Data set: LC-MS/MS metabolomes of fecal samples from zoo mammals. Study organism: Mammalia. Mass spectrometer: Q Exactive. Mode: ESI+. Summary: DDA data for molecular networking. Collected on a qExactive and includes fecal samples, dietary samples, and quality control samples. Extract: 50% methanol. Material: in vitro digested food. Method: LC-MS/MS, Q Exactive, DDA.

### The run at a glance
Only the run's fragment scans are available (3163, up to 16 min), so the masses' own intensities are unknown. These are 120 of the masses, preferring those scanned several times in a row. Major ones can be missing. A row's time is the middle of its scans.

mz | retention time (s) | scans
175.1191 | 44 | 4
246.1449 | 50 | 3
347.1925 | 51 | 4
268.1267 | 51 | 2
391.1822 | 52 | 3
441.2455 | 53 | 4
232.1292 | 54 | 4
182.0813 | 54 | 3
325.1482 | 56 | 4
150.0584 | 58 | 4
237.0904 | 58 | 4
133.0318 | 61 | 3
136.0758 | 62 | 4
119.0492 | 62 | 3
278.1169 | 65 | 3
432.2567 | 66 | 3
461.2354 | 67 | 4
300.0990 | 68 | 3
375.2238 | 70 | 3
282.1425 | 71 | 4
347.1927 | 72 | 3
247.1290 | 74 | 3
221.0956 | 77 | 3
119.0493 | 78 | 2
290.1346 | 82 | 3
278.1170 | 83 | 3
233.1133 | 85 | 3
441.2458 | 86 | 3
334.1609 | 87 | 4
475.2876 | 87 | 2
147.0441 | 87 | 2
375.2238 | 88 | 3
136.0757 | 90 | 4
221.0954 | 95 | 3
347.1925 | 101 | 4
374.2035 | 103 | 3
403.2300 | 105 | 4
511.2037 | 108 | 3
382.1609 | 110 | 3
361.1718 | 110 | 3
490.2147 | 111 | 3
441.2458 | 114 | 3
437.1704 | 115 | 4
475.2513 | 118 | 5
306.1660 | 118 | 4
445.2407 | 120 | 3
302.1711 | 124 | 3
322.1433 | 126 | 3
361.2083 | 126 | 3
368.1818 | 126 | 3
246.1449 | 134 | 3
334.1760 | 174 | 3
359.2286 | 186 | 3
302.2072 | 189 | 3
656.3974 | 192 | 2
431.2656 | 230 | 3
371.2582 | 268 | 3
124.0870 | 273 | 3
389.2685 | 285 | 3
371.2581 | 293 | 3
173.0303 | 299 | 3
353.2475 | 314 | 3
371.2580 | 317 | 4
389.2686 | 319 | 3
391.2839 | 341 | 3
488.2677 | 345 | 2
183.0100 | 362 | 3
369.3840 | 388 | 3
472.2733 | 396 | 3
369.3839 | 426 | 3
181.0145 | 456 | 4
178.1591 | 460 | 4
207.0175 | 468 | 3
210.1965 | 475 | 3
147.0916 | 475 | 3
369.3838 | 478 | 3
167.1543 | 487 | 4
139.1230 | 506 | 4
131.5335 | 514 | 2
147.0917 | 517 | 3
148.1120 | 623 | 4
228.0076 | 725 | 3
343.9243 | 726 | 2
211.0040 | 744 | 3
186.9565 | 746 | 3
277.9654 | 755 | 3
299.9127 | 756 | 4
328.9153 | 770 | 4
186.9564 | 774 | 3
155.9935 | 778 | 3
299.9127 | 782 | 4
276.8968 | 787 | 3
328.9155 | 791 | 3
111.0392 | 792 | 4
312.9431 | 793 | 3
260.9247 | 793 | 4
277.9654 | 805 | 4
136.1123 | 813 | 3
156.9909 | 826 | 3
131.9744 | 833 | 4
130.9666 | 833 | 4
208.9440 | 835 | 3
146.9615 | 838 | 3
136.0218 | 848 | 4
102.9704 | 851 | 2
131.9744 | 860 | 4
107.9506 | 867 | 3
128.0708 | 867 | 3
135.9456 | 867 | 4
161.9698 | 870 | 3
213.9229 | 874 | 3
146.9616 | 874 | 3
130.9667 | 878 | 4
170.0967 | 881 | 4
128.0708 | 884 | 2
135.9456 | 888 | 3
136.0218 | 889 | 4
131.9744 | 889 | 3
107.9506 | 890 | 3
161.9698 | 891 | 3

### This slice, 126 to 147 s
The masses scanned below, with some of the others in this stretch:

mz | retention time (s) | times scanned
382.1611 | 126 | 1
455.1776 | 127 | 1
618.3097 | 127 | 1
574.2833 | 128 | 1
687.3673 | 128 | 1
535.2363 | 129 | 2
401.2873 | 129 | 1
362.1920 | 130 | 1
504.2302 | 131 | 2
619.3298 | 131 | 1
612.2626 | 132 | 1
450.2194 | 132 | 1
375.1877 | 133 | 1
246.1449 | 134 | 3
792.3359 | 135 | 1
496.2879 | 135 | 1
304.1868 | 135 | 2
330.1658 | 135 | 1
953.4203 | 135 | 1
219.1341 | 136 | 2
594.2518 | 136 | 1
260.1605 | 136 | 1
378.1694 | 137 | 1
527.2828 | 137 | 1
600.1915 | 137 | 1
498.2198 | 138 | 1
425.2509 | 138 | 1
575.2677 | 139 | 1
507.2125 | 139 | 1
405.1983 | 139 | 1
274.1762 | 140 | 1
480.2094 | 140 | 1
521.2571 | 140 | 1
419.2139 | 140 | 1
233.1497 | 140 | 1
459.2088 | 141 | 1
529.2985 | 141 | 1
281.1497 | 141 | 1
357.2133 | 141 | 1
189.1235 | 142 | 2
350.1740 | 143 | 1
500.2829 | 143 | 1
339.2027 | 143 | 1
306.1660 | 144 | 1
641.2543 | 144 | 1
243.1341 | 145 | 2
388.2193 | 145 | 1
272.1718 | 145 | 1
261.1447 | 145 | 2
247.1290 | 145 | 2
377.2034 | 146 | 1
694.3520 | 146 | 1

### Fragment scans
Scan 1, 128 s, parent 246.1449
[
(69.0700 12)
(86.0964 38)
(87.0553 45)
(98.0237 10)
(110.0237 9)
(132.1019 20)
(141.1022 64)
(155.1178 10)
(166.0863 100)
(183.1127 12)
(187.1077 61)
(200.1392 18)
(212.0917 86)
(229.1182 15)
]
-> Ion formula C10H20N3O4+; adduct and structure open.
Assigned peaks:
229.1182 C10H17N2O4+ loss of NH3
200.1392 C9H18N3O2+ loss of CH2O2
187.1077 C8H15N2O3+ loss of C2H5NO
183.1127 C9H15N2O2+ loss of CH5NO2
166.0863 C9H12NO2+
155.1178 C8H15N2O+ loss of C2H5NO3
141.1022 C7H13N2O+
132.1019 C6H14NO2+
110.0237 C5H4NO2+
98.0237 C4H4NO2+
87.0553 C3H7N2O+
86.0964 C5H12N+
69.0700 C5H9+

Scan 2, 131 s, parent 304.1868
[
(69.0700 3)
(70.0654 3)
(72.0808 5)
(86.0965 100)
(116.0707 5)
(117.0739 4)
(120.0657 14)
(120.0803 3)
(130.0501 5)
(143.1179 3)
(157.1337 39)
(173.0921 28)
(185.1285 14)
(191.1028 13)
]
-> Likely formula C13H25N3O5 ([M+H]+, ion C13H26N3O5+). Class: Polypeptides.
Assigned peaks:
191.1028 C7H15N2O4+
185.1285 C9H17N2O2+
173.0921 C7H13N2O3+
157.1337 C8H17N2O+
130.0501 C5H8NO3+
120.0657 C4H10NO3+
116.0707 C5H10NO2+
86.0965 C5H12N+
72.0808 C4H10N+

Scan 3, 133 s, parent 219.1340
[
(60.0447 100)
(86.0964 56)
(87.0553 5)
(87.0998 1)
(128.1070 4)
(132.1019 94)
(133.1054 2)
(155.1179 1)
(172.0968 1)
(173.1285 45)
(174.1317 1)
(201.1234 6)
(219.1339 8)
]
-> Level 2: Serylleucine | C9H18N2O4 | [M+H]+ | CC(C)CC(NC(=O)C(N)CO)C(=O)O Stereochemistry is not determined.
Assigned peaks:
219.1339 C9H19N2O4+ (precursor)
201.1234 C9H17N2O3+ loss of H2O
173.1285 C8H17N2O2+ loss of CH2O2
172.0968 C8H14NO3+ loss of CH5NO
155.1179 C8H15N2O+ loss of CH2O2 + H2O
132.1019 C6H14NO2+ loss of C3H5NO2
128.1070 C7H14NO+ loss of C2H5NO3
87.0553 C3H7N2O+
86.0964 C5H12N+
60.0447 C2H6NO+

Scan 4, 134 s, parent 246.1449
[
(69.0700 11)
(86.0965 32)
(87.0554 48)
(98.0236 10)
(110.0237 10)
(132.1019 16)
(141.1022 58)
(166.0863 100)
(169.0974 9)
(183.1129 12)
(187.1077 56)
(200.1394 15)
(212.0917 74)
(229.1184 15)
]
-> Likely formula C10H19N3O4 ([M+H]+, ion C10H20N3O4+).
Assigned peaks:
229.1184 C10H17N2O4+ loss of NH3
200.1394 C9H18N3O2+ loss of CH2O2
187.1077 C8H15N2O3+ loss of C2H5NO
183.1129 C9H15N2O2+ loss of CH5NO2
169.0974 C8H13N2O2+ loss of C2H7NO2
166.0863 C9H12NO2+
141.1022 C7H13N2O+
132.1019 C6H14NO2+
110.0237 C5H4NO2+
98.0236 C4H4NO2+
87.0554 C3H7N2O+
86.0965 C5H12N+
69.0700 C5H9+
Candidates for C10H19N3O4 [M+H]+, with the chance of each:
Asparaginyl-Isoleucine, CCC(C)C(NC(=O)C(N)CC(N)=O)C(=O)O: 18%
Asn-Leu, CC(C)CC(NC(=O)C(N)CC(N)=O)C(=O)O: 4%
something else: 78%

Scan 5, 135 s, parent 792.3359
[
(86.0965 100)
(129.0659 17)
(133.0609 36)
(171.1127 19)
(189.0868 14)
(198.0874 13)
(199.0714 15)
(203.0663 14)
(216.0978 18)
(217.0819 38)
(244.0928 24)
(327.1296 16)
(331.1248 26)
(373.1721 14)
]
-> Small ions: 171.1127 C8H15N2O2+, 129.0659 C5H9N2O2+, 86.0965 C5H12N+.

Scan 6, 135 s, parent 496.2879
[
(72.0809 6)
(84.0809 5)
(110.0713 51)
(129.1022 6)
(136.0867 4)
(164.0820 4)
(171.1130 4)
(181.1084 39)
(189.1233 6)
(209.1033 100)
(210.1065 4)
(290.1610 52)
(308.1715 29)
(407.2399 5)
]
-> Likely formula C22H37N7O6 ([M+H]+, ion C22H38N7O6+).
Assigned peaks:
407.2399 C19H31N6O4+ loss of C3H7NO2
308.1715 C14H22N5O3+
290.1610 C14H20N5O2+
209.1033 C9H13N4O2+
189.1233 C8H17N2O3+
181.1084 C8H13N4O+
171.1130 C8H15N2O2+
136.0867 C7H10N3+
129.1022 C6H13N2O+
110.0713 C5H8N3+
84.0809 C5H10N+
72.0809 C4H10N+
Candidates for C22H37N7O6 [M+H]+, with the chance of each:
CC(NC(=O)C(NC(=O)C(NC(=O)C(C)NC(=O)C(N)Cc1cnc[nH]1)C(C)C)C(C)C)C(=O)O (in silico): 15%
something else: 85%

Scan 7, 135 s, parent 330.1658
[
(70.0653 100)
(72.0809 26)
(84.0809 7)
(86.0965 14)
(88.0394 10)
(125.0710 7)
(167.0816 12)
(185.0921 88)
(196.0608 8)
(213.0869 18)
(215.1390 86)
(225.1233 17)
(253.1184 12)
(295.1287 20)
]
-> Tentatively Asp-Pro-Val, CC(C)C(NC(=O)C1CCCN1C(=O)C(N)CC(=O)O)C(=O)O or a related isomer (C14H23N3O6, [M+H]+).
Assigned peaks:
295.1287 C14H19N2O5+ loss of H2O + NH3
253.1184 C12H17N2O4+ loss of C2H7NO2
225.1233 C11H17N2O3+
215.1390 C10H19N2O3+
213.0869 C9H13N2O4+
196.0608 C9H10NO4+
185.0921 C8H13N2O3+
167.0816 C8H11N2O2+
125.0710 C6H9N2O+
88.0394 C3H6NO2+
86.0965 C5H12N+
84.0809 C5H10N+
72.0809 C4H10N+
70.0653 C4H8N+

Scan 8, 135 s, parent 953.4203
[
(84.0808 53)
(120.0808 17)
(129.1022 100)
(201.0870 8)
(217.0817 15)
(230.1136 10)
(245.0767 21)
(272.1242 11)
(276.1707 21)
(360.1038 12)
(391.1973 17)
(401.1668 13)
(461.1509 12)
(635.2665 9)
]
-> Small ions: 129.1022 C6H13N2O+, 120.0808 C8H10N+, 84.0808 C5H10N+.

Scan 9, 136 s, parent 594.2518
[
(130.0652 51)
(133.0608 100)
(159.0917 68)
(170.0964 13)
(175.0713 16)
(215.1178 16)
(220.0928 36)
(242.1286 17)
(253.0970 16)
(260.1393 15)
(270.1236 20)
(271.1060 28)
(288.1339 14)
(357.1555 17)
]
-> Best ion formula, uncertain: C25H36N7O10+.
Assigned peaks:
288.1339 C15H18N3O3+
270.1236 C15H16N3O2+
260.1393 C14H18N3O2+
253.0970 C15H13N2O2+
242.1286 C14H16N3O+
220.0928 C7H14N3O5+
215.1178 C13H15N2O+
175.0713 C6H11N2O4+
170.0964 C12H12N+
159.0917 C10H11N2+
133.0608 C4H9N2O3+
130.0652 C9H8N+
Candidates for C25H35N7O10 [M+H]+, with the chance of each:
CC(O)C(NC(=O)C(N)Cc1c[nH]c2ccccc12)C(=O)NC(CO)C(=O)NC(CO)C(=O)NC(CC(N)=O)C(=O)O: 10%
CC(O)C(N)C(=O)NC(Cc1c[nH]c2ccccc12)C(=O)NC(CO)C(=O)NC(CO)C(=O)NC(CC(N)=O)C(=O)O (in silico): 4%
something else: 86%

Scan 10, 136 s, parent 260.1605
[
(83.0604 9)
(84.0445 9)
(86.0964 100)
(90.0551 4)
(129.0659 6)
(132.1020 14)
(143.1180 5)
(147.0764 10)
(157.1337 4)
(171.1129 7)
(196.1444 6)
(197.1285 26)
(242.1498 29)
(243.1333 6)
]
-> Likely formula C11H21N3O4 ([M+H]+, ion C11H22N3O4+). Class: Carboxylic acids and derivatives.
Assigned peaks:
243.1333 C11H19N2O4+ loss of NH3
242.1498 C11H20N3O3+ loss of H2O
197.1285 C10H17N2O2+ loss of CH5NO2
196.1444 C10H18N3O+ loss of CH2O2 + H2O
171.1129 C8H15N2O2+ loss of C3H7NO2
157.1337 C8H17N2O+
147.0764 C5H11N2O3+
143.1180 C7H15N2O+
132.1020 C6H14NO2+
129.0659 C5H9N2O2+
86.0964 C5H12N+
84.0445 C4H6NO+
83.0604 C4H7N2+
Candidates for C11H21N3O4 [M+H]+, with the chance of each:
Gln-Ile, CCC(C)C(NC(=O)C(N)CCC(N)=O)C(=O)O: 13%
Gln-Leu, CC(C)CC(NC(=O)C(N)CCC(N)=O)C(=O)O: 4%
something else: 83%

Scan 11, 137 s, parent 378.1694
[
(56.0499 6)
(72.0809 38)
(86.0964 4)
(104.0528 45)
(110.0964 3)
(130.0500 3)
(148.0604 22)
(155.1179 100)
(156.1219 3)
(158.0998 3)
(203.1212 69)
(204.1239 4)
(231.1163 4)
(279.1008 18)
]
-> Likely formula C15H27N3O6S ([M+H]+, ion C15H28N3O6S+).
Assigned peaks:
279.1008 C10H19N2O5S+ loss of C5H9NO
231.1163 C10H19N2O2S+
203.1212 C9H19N2OS+
155.1179 C8H15N2O+
148.0604 C5H10NO4+
104.0528 C4H10NS+
72.0809 C4H10N+
56.0499 C3H6N+
Candidates for C15H27N3O6S [M+H]+, with the chance of each:
Val-Met-Glu, CSCCC(NC(=O)C(N)C(C)C)C(=O)NC(CCC(=O)O)C(=O)O: 45%
Met-Val-Glu, CSCCC(N)C(=O)NC(C(=O)NC(CCC(=O)O)C(=O)O)C(C)C: 3%
something else: 52%

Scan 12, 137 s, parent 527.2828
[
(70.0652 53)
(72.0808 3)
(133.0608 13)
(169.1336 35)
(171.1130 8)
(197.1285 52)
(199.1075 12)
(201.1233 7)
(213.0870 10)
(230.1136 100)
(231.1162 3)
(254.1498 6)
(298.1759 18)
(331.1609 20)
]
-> Likely formula C23H38N6O8 ([M+H]+, ion C23H39N6O8+).
Assigned peaks:
331.1609 C13H23N4O6+
298.1759 C14H24N3O4+
254.1498 C12H20N3O3+
230.1136 C9H16N3O4+
213.0870 C9H13N2O4+
201.1233 C9H17N2O3+
199.1075 C9H15N2O3+
197.1285 C10H17N2O2+
171.1130 C8H15N2O2+
169.1336 C9H17N2O+
133.0608 C4H9N2O3+
70.0652 C4H8N+
Candidates for C23H38N6O8 [M+H]+, with the chance of each:
CC(C)C(N)C(=O)N1CCCC1C(=O)NC(C(=O)N1CCCC1C(=O)NC(CC(N)=O)C(=O)O)C(C)O (in silico): 20%
something else: 80%

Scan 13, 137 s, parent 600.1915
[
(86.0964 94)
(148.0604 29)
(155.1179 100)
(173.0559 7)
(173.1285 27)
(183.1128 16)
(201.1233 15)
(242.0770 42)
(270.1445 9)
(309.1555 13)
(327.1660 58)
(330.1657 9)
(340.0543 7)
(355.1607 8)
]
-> Small ions: 173.1285 C8H17N2O2+, 173.0559 C6H9N2O4+, 155.1179 C8H15N2O+, 148.0604 C5H10NO4+, 86.0964 C5H12N+. Tentative formulas, best first: C20H35N5O14P+ 0.12.

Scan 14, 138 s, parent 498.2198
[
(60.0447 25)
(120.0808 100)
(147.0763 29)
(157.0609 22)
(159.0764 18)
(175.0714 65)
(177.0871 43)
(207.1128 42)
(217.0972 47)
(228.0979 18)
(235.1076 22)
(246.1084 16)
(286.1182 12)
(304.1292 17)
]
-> Best ion formula, uncertain: C21H32N5O9+.
Assigned peaks:
304.1292 C15H18N3O4+
286.1182 C15H16N3O3+
246.1084 C9H16N3O5+
235.1076 C12H15N2O3+
228.0979 C9H14N3O4+
217.0972 C12H13N2O2+
207.1128 C11H15N2O2+
177.0871 C6H13N2O4+
175.0714 C6H11N2O4+
159.0764 C6H11N2O3+
157.0609 C6H9N2O3+
147.0763 C5H11N2O3+
120.0808 C8H10N+
60.0447 C2H6NO+

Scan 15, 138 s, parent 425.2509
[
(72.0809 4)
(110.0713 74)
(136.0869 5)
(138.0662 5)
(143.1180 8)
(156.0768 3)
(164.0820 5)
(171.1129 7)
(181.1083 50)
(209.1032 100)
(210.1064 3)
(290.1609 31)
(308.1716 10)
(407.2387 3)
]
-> Likely formula C19H32N6O5 ([M+H]+, ion C19H33N6O5+).
Assigned peaks:
308.1716 C14H22N5O3+
290.1609 C14H20N5O2+
209.1032 C9H13N4O2+
181.1083 C8H13N4O+
171.1129 C8H15N2O2+
164.0820 C8H10N3O+
143.1180 C7H15N2O+
138.0662 C6H8N3O+
136.0869 C7H10N3+
110.0713 C5H8N3+
72.0809 C4H10N+
Candidates for C19H32N6O5 [M+H]+, with the chance of each:
CC(NC(=O)C(N)Cc1cnc[nH]1)C(=O)NC(C(=O)NC(C(=O)O)C(C)C)C(C)C (in silico): 21%
something else: 79%

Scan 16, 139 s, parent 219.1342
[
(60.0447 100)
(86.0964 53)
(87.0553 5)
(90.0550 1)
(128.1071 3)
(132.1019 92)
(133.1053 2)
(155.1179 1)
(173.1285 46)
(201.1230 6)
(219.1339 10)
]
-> C9H18N2O4, seen as [M+H]+. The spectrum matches Serylleucine, CC(C)CC(NC(=O)C(N)CO)C(=O)O (MSI level 2). Regioisomers cannot be ruled out by MS2.
Assigned peaks:
219.1339 C9H19N2O4+ (precursor)
201.1230 C9H17N2O3+ loss of H2O
173.1285 C8H17N2O2+ loss of CH2O2
155.1179 C8H15N2O+ loss of CH2O2 + H2O
132.1019 C6H14NO2+ loss of C3H5NO2
128.1071 C7H14NO+ loss of C2H5NO3
90.0550 C3H8NO2+
87.0553 C3H7N2O+
86.0964 C5H12N+
60.0447 C2H6NO+

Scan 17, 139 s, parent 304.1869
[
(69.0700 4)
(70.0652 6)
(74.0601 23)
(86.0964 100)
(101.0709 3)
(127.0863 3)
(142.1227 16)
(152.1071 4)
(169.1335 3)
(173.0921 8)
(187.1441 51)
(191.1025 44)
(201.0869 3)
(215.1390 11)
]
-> Likely formula C13H25N3O5 ([M+H]+, ion C13H26N3O5+). Class: Polypeptides.
Assigned peaks:
215.1390 C10H19N2O3+ loss of C3H7NO2
191.1025 C7H15N2O4+
187.1441 C9H19N2O2+
173.0921 C7H13N2O3+
142.1227 C8H16NO+
86.0964 C5H12N+
74.0601 C3H8NO+
70.0652 C4H8N+
Candidates for C13H25N3O5 [M+H]+, with the chance of each:
Ile-Thr-Ala, CCC(C)C(N)C(=O)NC(C(=O)NC(C)C(=O)O)C(C)O: 45%
Leu-Thr-Ala, CC(C)CC(N)C(=O)NC(C(=O)NC(C)C(=O)O)C(C)O: 6%
something else: 49%

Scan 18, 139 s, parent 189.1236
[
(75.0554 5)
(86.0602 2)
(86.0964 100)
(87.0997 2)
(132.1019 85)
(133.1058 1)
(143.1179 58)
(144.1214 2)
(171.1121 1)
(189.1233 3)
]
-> Likely formula C8H16N2O3 ([M+H]+, ion C8H17N2O3+). Class: Carboxylic acids and derivatives.
Assigned peaks:
189.1233 C8H17N2O3+ (precursor)
143.1179 C7H15N2O+ loss of CH2O2
132.1019 C6H14NO2+ loss of C2H3NO
86.0964 C5H12N+
75.0554 C2H7N2O+
Candidates for C8H16N2O3 [M+H]+, with the chance of each:
Gly-Ile, CCC(C)C(NC(=O)CN)C(=O)O: 16%
Gly-Leu, CC(C)CC(NC(=O)CN)C(=O)O: 12%
something else: 72%

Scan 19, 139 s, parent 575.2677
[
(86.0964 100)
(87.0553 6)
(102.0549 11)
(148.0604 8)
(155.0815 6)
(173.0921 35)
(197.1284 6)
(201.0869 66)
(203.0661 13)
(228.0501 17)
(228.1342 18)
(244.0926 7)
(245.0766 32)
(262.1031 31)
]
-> Best ion formula, uncertain: C23H39N6O11+. This spectrum alone may not be enough to confirm it.
Assigned peaks:
262.1031 C9H16N3O6+
245.0766 C9H13N2O6+
244.0926 C9H14N3O5+
228.1342 C10H18N3O3+
228.0501 C9H10NO6+
203.0661 C7H11N2O5+
201.0869 C8H13N2O4+
197.1284 C10H17N2O2+
173.0921 C7H13N2O3+
155.0815 C7H11N2O2+
148.0604 C5H10NO4+
102.0549 C4H8NO2+
87.0553 C3H7N2O+
86.0964 C5H12N+

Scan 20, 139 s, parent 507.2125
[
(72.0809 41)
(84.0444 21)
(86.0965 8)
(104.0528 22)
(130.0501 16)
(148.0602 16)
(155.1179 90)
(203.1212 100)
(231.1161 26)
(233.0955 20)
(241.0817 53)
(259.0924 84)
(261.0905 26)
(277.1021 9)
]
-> Best ion formula, uncertain: C20H35N4O9S+.
Assigned peaks:
277.1021 C10H17N2O7+
259.0924 C10H15N2O6+
241.0817 C10H13N2O5+
203.1212 C9H19N2OS+
155.1179 C8H15N2O+
148.0602 C5H10NO4+
130.0501 C5H8NO3+
104.0528 C4H10NS+
86.0965 C5H12N+
84.0444 C4H6NO+
72.0809 C4H10N+
Candidates for C20H34N4O9S [M+H]+, with the chance of each:
CSCCC(N)C(=O)NC(C(=O)NC(CCC(=O)O)C(=O)NC(CCC(=O)O)C(=O)O)C(C)C (in silico): 9%
CSCCC(NC(=O)C(N)C(C)C)C(=O)NC(CCC(=O)O)C(=O)NC(CCC(=O)O)C(=O)O (in silico): 3%
something else: 88%

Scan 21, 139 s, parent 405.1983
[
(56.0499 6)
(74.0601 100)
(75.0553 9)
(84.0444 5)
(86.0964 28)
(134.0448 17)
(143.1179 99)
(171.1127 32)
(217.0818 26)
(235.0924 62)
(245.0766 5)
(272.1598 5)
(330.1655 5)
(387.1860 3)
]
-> Likely formula C16H28N4O8 ([M+H]+, ion C16H29N4O8+). Class: Polypeptides.
Assigned peaks:
330.1655 C14H24N3O6+ loss of C2H5NO2
272.1598 C12H22N3O4+
245.0766 C9H13N2O6+
235.0924 C8H15N2O6+
217.0818 C8H13N2O5+
171.1127 C8H15N2O2+
143.1179 C7H15N2O+
134.0448 C4H8NO4+
86.0964 C5H12N+
84.0444 C4H6NO+
75.0553 C2H7N2O+
74.0601 C3H8NO+
56.0499 C3H6N+

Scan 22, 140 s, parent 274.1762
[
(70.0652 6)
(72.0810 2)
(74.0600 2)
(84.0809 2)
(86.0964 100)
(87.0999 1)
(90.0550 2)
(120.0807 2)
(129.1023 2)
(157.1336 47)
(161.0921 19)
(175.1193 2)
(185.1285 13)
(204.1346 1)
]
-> Likely formula C12H23N3O4 ([M+H]+, ion C12H24N3O4+).
Assigned peaks:
185.1285 C9H17N2O2+ loss of C3H7NO2
161.0921 C6H13N2O3+
157.1336 C8H17N2O+
86.0964 C5H12N+
70.0652 C4H8N+
Candidates for C12H23N3O4 [M+H]+, with the chance of each:
Ile-Ala-Ala, CCC(C)C(N)C(=O)NC(C)C(=O)NC(C)C(=O)O: 15%
Leu-Ala-Ala, CC(C)CC(N)C(=O)NC(C)C(=O)NC(C)C(=O)O: 11%
something else: 74%

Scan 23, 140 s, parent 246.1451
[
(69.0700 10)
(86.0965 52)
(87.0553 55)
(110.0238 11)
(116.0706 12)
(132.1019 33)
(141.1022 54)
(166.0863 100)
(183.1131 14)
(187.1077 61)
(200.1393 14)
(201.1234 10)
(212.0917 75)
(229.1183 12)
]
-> Likely formula C10H19N3O4 ([M+H]+, ion C10H20N3O4+).
Assigned peaks:
229.1183 C10H17N2O4+ loss of NH3
201.1234 C9H17N2O3+ loss of CH3NO
200.1393 C9H18N3O2+ loss of CH2O2
187.1077 C8H15N2O3+ loss of C2H5NO
183.1131 C9H15N2O2+ loss of CH5NO2
166.0863 C9H12NO2+
141.1022 C7H13N2O+
132.1019 C6H14NO2+
116.0706 C5H10NO2+
110.0238 C5H4NO2+
87.0553 C3H7N2O+
86.0965 C5H12N+
69.0700 C5H9+
Candidates for C10H19N3O4 [M+H]+, with the chance of each:
Asparaginyl-Isoleucine, CCC(C)C(NC(=O)C(N)CC(N)=O)C(=O)O: 18%
Asn-Leu, CC(C)CC(NC(=O)C(N)CC(N)=O)C(=O)O: 4%
something else: 78%

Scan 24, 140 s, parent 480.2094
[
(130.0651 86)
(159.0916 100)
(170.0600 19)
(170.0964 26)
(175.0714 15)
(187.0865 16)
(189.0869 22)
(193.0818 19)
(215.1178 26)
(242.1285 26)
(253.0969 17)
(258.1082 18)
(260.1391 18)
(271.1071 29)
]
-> Likely formula C21H29N5O8 ([M+H]+, ion C21H30N5O8+). Class: Polypeptides.
Assigned peaks:
271.1071 C15H15N2O3+
260.1391 C14H18N3O2+
258.1082 C10H16N3O5+
253.0969 C15H13N2O2+
242.1285 C14H16N3O+
215.1178 C13H15N2O+
193.0818 C6H13N2O5+
189.0869 C7H13N2O4+
187.0865 C11H11N2O+
175.0714 C6H11N2O4+
170.0964 C12H12N+
170.0600 C11H8NO+
159.0916 C10H11N2+
130.0651 C9H8N+

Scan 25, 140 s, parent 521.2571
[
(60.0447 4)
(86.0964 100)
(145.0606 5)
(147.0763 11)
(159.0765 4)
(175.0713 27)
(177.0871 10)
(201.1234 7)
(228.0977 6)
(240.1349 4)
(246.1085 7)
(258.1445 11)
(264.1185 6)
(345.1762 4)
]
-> Best ion formula, uncertain: C20H37N6O10+. This ion alone may not settle the call.
Assigned peaks:
264.1185 C9H18N3O6+
258.1445 C11H20N3O4+
246.1085 C9H16N3O5+
228.0977 C9H14N3O4+
201.1234 C9H17N2O3+
177.0871 C6H13N2O4+
175.0713 C6H11N2O4+
147.0763 C5H11N2O3+
145.0606 C5H9N2O3+
86.0964 C5H12N+
60.0447 C2H6NO+

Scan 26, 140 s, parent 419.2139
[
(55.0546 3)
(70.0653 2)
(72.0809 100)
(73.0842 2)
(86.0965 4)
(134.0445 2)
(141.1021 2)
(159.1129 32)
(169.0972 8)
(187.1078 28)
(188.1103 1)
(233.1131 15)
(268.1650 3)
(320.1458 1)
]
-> Likely formula C17H30N4O8 ([M+H]+, ion C17H31N4O8+).
Assigned peaks:
233.1131 C9H17N2O5+
187.1078 C8H15N2O3+
169.0972 C8H13N2O2+
159.1129 C7H15N2O2+
86.0965 C5H12N+
72.0809 C4H10N+

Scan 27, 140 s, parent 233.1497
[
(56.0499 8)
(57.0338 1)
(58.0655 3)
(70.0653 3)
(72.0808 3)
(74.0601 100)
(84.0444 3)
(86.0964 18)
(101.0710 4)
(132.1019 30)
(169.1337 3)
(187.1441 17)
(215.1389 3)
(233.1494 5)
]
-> Likely formula C10H20N2O4 ([M+H]+, ion C10H21N2O4+). Class: Carboxylic acids and derivatives.
Assigned peaks:
233.1494 C10H21N2O4+ (precursor)
187.1441 C9H19N2O2+ loss of CH2O2
132.1019 C6H14NO2+
86.0964 C5H12N+
74.0601 C3H8NO+
56.0499 C3H6N+

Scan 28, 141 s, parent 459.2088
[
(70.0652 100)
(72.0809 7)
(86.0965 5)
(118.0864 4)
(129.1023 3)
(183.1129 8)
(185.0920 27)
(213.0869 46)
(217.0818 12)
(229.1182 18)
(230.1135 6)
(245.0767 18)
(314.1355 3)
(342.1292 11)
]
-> Likely formula C19H30N4O9 ([M+H]+, ion C19H31N4O9+).
Assigned peaks:
342.1292 C14H20N3O7+
245.0767 C9H13N2O6+
230.1135 C9H16N3O4+
229.1182 C10H17N2O4+
217.0818 C8H13N2O5+
213.0869 C9H13N2O4+
185.0920 C8H13N2O3+
183.1129 C9H15N2O2+
86.0965 C5H12N+
72.0809 C4H10N+
70.0652 C4H8N+
Candidates for C19H30N4O9 [M+H]+, with the chance of each:
CC(C)C(NC(=O)C(CCC(=O)O)NC(=O)C1CCCN1C(=O)C(N)CC(=O)O)C(=O)O (in silico): 15%
something else: 85%

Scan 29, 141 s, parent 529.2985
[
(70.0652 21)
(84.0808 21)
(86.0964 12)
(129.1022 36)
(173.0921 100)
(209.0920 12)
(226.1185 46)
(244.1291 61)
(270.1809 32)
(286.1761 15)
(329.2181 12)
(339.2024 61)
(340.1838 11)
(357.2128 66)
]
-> Best ion formula, uncertain: C23H41N6O8+.
Assigned peaks:
357.2128 C16H29N4O5+
339.2024 C16H27N4O4+
329.2181 C15H29N4O4+
286.1761 C13H24N3O4+
270.1809 C13H24N3O3+
244.1291 C10H18N3O4+
226.1185 C10H16N3O3+
209.0920 C10H13N2O3+
173.0921 C7H13N2O3+
129.1022 C6H13N2O+
86.0964 C5H12N+
84.0808 C5H10N+
70.0652 C4H8N+
Candidates for C23H40N6O8 [M+H]+, with the chance of each:
CC(C)CC(N)C(=O)N1CCCC1C(=O)NC(CCC(N)=O)C(=O)NC(C(=O)NC(C)C(=O)O)C(C)O: 14%
something else: 86%

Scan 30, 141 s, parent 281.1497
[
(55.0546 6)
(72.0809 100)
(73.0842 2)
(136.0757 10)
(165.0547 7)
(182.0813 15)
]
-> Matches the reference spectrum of Val-Tyr. Formula C14H20N2O4, ion [M+H]+, structure CC(C)C(N)C(=O)NC(Cc1ccc(O)cc1)C(=O)O.
Assigned peaks:
182.0813 C9H12NO3+ (*NC(Cc1ccc(O)cc1)C(=O)O)
165.0547 C9H9O3+ (*C(Cc1ccc(O)cc1)C(=O)O)
136.0757 C8H10NO+ tyrosine immonium
72.0809 C4H10N+ valine immonium
55.0546 C4H7+

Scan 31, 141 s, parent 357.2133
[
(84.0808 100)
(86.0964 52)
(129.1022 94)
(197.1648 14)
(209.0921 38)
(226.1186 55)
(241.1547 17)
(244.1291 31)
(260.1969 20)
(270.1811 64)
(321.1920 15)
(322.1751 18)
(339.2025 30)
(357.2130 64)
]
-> Ion formula C16H29N4O5+; adduct and structure open.
Assigned peaks:
357.2130 C16H29N4O5+ (precursor)
339.2025 C16H27N4O4+ loss of H2O
322.1751 C16H24N3O4+ loss of H2O + NH3
321.1920 C16H25N4O3+ loss of 2 H2O
270.1811 C13H24N3O3+ loss of C3H5NO2
260.1969 C12H26N3O3+ loss of C4H3NO2
244.1291 C10H18N3O4+
241.1547 C12H21N2O3+
226.1186 C10H16N3O3+
209.0921 C10H13N2O3+
197.1648 C11H21N2O+
129.1022 C6H13N2O+
86.0964 C5H12N+
84.0808 C5H10N+

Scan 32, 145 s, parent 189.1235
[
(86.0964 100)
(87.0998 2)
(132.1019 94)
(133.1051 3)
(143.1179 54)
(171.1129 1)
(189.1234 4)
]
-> Likely formula C8H16N2O3 ([M+H]+, ion C8H17N2O3+).
Assigned peaks:
189.1234 C8H17N2O3+ (precursor)
143.1179 C7H15N2O+ loss of CH2O2
132.1019 C6H14NO2+ loss of C2H3NO
86.0964 C5H12N+
Candidates for C8H16N2O3 [M+H]+, with the chance of each:
Gly-Ile, CCC(C)C(NC(=O)CN)C(=O)O: 16%
Gly-Leu, CC(C)CC(NC(=O)CN)C(=O)O: 12%
something else: 72%

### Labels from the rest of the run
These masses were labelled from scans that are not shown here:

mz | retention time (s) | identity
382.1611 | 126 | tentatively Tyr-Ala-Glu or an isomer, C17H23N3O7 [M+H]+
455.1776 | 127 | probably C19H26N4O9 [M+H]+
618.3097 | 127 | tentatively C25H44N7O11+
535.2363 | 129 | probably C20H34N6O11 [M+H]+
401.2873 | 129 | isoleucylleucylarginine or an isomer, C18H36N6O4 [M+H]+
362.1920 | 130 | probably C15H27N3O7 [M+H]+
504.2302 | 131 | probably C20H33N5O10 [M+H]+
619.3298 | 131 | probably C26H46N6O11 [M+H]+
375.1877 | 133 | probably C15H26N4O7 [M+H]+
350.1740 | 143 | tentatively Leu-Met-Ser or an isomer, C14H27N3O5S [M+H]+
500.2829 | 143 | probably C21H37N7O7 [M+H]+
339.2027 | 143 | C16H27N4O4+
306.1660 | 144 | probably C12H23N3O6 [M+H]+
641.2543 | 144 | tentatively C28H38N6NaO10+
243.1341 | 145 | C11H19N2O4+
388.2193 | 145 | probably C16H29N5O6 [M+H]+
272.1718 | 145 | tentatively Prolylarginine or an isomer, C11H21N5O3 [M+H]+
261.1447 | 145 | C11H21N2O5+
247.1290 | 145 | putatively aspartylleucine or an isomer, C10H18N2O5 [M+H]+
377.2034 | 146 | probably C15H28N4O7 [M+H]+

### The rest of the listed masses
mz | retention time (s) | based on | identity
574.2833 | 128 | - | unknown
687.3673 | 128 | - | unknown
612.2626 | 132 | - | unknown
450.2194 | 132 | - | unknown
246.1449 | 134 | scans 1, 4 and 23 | probably C10H19N3O4 [M+H]+
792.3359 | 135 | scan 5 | unknown
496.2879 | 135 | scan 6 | probably C22H37N7O6 [M+H]+
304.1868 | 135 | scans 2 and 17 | probably C13H25N3O5 [M+H]+
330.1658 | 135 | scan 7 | tentatively Asp-Pro-Val or an isomer, C14H23N3O6 [M+H]+
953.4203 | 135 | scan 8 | unknown
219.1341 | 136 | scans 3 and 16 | putatively Serylleucine or an isomer, C9H18N2O4 [M+H]+
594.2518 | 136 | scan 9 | tentatively C25H36N7O10+
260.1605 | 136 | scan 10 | probably C11H21N3O4 [M+H]+
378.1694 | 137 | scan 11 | probably C15H27N3O6S [M+H]+
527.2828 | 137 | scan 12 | probably C23H38N6O8 [M+H]+
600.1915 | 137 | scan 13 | unknown
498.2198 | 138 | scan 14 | tentatively C21H32N5O9+
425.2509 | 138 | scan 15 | probably C19H32N6O5 [M+H]+
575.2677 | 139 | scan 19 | tentatively C23H39N6O11+
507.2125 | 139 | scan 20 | tentatively C20H35N4O9S+
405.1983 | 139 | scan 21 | probably C16H28N4O8 [M+H]+
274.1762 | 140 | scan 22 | probably C12H23N3O4 [M+H]+
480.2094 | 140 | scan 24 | probably C21H29N5O8 [M+H]+
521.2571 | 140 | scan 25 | tentatively C20H37N6O10+
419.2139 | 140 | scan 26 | probably C17H30N4O8 [M+H]+
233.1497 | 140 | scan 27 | probably C10H20N2O4 [M+H]+
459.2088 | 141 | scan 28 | probably C19H30N4O9 [M+H]+
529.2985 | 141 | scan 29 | tentatively C23H41N6O8+
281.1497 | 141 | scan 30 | putatively Val-Tyr, C14H20N2O4 [M+H]+
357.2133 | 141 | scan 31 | C16H29N4O5+
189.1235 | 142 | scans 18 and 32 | probably C8H16N2O3 [M+H]+
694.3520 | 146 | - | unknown